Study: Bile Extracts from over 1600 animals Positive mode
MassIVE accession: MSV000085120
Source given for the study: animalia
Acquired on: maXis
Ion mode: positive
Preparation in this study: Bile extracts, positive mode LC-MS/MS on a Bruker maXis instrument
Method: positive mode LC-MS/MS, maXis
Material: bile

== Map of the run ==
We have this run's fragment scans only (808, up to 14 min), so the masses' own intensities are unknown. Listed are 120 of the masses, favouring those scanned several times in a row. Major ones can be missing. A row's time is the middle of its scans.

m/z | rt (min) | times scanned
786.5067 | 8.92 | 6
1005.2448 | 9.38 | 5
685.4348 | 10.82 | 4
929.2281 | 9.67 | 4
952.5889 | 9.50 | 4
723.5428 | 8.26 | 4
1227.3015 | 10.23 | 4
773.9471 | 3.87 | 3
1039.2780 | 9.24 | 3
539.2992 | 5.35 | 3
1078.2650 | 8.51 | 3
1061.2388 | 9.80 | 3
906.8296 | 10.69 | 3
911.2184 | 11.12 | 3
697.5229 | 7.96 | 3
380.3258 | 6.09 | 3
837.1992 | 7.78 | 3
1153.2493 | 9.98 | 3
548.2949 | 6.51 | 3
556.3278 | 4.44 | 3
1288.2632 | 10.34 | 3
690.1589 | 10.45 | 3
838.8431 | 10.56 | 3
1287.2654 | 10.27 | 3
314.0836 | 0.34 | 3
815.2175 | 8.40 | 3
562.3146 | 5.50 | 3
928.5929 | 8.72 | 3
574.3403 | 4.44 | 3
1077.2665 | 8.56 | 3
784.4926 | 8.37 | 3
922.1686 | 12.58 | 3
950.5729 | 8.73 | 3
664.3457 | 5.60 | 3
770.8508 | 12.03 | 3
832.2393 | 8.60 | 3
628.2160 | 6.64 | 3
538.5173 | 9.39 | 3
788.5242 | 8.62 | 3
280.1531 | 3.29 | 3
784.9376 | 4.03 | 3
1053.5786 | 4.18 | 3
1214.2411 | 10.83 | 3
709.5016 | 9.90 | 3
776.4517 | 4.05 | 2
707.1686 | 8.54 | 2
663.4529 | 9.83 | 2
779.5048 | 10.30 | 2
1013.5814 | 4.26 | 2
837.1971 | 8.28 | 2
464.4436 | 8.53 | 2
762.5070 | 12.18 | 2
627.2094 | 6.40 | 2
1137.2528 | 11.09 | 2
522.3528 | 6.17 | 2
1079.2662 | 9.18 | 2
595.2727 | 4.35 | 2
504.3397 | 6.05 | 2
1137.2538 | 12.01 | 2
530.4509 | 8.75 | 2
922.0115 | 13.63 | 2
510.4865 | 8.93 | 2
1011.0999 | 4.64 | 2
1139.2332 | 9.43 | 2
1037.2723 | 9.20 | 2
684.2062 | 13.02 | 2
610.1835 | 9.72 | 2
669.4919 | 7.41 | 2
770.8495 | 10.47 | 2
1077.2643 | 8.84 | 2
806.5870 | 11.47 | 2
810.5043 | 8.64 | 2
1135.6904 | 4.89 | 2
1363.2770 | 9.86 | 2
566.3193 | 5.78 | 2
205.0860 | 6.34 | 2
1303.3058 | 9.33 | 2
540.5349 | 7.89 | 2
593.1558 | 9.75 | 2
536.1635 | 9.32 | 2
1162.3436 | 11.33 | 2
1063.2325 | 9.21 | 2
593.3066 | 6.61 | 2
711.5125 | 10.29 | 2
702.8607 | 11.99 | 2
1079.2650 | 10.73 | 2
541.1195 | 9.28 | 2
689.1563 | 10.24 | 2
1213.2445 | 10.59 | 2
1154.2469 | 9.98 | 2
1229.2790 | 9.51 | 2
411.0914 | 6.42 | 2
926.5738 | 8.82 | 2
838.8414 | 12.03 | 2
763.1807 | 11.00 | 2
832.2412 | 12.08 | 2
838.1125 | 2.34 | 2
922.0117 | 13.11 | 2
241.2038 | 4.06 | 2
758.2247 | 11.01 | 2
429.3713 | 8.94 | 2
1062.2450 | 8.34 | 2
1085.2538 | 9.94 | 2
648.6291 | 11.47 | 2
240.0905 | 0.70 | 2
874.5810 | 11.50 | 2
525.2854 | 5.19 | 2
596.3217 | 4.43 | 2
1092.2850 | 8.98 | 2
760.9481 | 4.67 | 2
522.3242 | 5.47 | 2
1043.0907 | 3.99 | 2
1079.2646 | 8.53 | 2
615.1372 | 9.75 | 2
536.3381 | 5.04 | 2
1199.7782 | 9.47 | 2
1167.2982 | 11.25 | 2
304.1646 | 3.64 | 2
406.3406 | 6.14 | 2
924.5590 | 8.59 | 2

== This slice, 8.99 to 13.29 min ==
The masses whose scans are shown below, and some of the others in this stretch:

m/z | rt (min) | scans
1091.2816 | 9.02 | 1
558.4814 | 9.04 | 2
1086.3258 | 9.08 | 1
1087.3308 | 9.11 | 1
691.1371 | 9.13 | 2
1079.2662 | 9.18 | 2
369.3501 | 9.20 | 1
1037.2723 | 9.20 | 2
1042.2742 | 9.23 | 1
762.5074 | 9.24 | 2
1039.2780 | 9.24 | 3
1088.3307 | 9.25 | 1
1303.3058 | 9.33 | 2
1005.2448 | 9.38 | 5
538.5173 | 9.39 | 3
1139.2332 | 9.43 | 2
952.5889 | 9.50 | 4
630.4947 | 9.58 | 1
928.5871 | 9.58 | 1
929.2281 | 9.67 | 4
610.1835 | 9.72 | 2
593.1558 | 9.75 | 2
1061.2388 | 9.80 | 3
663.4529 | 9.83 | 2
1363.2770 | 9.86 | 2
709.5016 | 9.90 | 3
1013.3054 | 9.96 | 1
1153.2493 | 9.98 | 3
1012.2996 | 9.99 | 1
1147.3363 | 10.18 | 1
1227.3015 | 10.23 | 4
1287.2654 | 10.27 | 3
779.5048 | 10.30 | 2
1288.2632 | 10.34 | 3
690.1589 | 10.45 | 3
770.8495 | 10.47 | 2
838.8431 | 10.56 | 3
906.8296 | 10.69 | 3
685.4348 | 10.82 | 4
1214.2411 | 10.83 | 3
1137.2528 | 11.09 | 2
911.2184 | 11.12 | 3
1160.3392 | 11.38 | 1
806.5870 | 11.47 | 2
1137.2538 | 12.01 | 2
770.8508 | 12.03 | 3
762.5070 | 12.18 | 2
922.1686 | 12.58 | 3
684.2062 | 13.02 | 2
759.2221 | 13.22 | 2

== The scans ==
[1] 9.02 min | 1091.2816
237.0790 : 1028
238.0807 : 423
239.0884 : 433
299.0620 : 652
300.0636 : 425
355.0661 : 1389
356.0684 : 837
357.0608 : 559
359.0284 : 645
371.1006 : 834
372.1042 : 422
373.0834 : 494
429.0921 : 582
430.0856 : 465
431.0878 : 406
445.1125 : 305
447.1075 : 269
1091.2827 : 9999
Likely siloxane background ion. Estimated probability 0.95.

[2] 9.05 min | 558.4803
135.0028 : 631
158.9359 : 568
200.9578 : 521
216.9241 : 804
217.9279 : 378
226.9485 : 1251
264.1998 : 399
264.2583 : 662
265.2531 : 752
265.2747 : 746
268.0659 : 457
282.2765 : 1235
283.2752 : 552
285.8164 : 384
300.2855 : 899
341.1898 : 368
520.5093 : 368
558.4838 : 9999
Ion formula probably C34H65NNaO3+. This ion alone may not settle the call.

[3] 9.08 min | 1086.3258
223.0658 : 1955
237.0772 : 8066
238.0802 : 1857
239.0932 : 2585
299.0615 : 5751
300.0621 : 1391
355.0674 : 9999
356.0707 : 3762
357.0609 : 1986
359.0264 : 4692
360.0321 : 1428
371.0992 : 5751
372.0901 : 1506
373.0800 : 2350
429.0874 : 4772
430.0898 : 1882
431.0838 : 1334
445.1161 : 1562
Likely siloxane background ion. Estimated probability 0.95.

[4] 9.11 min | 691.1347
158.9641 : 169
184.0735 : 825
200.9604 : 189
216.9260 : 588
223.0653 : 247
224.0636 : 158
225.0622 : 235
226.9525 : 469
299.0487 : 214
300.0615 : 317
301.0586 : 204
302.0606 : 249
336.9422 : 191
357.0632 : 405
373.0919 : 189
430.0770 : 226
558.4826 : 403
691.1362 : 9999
Likely inorganic or metal-containing ion. A better scan would help confirm this. Estimated probability 0.78.

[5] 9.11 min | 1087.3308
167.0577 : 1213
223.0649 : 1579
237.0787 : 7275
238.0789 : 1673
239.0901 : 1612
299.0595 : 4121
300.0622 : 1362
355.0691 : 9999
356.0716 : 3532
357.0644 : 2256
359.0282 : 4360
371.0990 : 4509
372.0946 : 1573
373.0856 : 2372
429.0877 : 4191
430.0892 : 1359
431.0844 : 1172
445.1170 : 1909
Likely siloxane background ion. Estimated probability 0.95.

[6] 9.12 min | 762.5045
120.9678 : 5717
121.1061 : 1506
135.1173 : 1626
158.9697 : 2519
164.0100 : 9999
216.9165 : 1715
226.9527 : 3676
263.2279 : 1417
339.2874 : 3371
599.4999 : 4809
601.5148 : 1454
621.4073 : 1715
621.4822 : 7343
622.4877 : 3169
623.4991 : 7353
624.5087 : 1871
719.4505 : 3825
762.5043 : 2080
Ion formula probably C41H74NNaO8P+. Estimated probability 0.64.
Annotated peaks:
- 762.5043 = C41H74NNaO8P+ precursor
- 719.4505 = C38H67NNaO8P+•
- 621.4073 = C39H58O4P+
- 339.2874 = C19H40NaO3+
- 135.1173 = C10H15+
- 120.9678 = C2H2O4P+

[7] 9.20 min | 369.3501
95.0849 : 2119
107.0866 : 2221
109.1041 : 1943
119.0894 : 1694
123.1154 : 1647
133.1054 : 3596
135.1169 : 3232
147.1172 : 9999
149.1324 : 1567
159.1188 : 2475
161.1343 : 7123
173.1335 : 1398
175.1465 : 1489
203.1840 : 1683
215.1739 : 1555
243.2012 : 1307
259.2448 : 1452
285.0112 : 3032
Ion formula C27H45+; adduct and structure open. Much of the strong signal is not assigned to this ion.

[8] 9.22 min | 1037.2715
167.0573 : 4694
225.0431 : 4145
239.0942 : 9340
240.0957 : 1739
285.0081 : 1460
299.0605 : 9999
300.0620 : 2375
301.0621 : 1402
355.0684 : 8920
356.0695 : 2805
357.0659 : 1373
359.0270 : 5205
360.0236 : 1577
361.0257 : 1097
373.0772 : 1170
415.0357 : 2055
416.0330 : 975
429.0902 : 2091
Likely siloxane background ion. Estimated probability 0.95.

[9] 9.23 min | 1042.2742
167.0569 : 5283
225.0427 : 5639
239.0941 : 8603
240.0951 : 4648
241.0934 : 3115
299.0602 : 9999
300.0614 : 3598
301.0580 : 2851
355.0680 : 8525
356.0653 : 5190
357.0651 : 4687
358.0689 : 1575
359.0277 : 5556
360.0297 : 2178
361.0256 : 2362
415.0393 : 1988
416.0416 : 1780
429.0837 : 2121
Likely siloxane background ion. Estimated probability 0.95.

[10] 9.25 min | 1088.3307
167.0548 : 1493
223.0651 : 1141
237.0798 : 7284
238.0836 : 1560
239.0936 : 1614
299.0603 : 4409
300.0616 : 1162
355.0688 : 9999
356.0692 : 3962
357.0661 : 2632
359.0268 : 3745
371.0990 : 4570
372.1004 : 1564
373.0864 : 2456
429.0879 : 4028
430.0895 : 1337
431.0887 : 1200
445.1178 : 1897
Likely siloxane background ion. Estimated probability 0.95.

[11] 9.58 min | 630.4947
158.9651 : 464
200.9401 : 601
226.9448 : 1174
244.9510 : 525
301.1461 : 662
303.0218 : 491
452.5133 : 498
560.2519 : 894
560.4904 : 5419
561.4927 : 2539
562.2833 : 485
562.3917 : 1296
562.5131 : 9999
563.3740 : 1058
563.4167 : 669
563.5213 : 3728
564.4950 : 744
Likely inorganic or metal-containing ion. A better scan would help confirm this. Estimated probability 0.74.

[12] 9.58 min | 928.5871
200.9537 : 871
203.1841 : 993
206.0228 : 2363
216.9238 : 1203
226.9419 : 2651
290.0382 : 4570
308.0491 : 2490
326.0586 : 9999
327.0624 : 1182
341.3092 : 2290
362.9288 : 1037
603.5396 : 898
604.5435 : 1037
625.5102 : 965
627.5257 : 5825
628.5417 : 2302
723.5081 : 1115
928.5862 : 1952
Ion formula probably C49H87NO13P+. Estimated probability 0.76.
Annotated peaks:
- 928.5862 = C49H87NO13P+ precursor
- 723.5081 = C41H71O10+
- 628.5417 = C37H75NO4P+
- 341.3092 = C24H39N+•

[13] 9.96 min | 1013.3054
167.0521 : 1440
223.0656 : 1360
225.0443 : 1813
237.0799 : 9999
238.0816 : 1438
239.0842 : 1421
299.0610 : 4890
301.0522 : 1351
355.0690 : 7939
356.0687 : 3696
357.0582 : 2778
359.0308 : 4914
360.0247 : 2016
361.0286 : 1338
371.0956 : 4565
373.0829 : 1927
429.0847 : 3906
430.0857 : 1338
Likely siloxane background ion. Estimated probability 0.95.

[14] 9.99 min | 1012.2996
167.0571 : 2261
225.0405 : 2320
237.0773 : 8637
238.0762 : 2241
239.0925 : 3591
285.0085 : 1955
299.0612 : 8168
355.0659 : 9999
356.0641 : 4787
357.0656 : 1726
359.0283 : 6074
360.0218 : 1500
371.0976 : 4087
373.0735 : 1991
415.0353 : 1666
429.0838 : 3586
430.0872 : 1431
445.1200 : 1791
Likely siloxane background ion. Estimated probability 0.95.

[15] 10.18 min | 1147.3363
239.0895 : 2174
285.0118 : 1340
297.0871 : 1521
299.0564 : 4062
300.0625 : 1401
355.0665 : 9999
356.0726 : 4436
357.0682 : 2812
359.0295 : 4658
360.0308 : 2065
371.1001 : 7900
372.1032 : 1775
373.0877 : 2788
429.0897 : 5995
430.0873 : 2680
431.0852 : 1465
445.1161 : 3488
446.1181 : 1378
Likely siloxane background ion. Estimated probability 0.95.

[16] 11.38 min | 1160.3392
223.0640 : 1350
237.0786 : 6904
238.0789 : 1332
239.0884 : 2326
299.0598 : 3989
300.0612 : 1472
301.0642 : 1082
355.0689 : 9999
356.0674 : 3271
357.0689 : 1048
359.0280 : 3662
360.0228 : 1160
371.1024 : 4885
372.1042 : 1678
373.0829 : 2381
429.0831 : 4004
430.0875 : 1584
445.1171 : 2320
Likely siloxane background ion. Estimated probability 0.95.

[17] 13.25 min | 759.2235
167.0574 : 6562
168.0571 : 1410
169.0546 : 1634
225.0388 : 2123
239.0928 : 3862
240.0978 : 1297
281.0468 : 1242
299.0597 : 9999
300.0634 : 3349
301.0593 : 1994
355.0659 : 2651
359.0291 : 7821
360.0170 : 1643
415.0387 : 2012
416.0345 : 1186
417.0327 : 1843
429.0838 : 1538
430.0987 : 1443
Likely siloxane background ion. Estimated probability 0.95.

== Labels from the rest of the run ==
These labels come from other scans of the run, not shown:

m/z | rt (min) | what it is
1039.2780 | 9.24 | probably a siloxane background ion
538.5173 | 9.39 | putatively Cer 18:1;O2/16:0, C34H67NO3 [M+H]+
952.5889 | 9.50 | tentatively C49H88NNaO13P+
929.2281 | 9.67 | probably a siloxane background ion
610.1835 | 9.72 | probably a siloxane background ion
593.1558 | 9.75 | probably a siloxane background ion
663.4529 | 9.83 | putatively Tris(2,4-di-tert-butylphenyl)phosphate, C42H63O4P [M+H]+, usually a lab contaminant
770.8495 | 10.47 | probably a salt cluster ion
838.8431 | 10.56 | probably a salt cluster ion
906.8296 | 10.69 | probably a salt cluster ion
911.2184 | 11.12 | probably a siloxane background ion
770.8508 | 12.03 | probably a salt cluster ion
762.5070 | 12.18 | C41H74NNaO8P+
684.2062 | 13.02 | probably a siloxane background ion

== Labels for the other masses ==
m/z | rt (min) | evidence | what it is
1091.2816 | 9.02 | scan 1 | probably a siloxane background ion
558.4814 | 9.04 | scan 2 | tentatively C34H65NNaO3+
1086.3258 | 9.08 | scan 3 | probably a siloxane background ion
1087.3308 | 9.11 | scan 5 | probably a siloxane background ion
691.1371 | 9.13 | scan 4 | probably an inorganic or metal-containing ion
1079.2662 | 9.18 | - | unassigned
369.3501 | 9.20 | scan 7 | probably C27H45+ (the spectrum may be mixed)
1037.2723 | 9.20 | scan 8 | probably a siloxane background ion
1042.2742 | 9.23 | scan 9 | probably a siloxane background ion
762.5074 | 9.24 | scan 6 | tentatively C41H74NNaO8P+
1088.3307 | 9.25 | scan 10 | probably a siloxane background ion
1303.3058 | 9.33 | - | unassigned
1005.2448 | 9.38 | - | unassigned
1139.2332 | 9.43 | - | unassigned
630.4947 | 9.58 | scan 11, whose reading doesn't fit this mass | unassigned
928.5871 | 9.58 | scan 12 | tentatively C49H87NO13P+
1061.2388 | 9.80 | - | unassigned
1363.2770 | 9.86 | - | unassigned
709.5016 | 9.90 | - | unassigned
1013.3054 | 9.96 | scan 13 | probably a siloxane background ion
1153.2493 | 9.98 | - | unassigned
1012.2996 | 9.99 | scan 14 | probably a siloxane background ion
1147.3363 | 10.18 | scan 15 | probably a siloxane background ion
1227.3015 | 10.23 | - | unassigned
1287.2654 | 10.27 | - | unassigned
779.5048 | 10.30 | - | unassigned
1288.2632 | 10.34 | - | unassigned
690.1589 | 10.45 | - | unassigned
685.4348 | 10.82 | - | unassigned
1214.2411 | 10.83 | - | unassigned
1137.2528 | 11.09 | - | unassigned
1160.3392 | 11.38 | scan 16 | probably a siloxane background ion
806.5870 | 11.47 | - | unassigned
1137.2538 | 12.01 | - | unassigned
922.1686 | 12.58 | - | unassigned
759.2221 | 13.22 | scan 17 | probably a siloxane background ion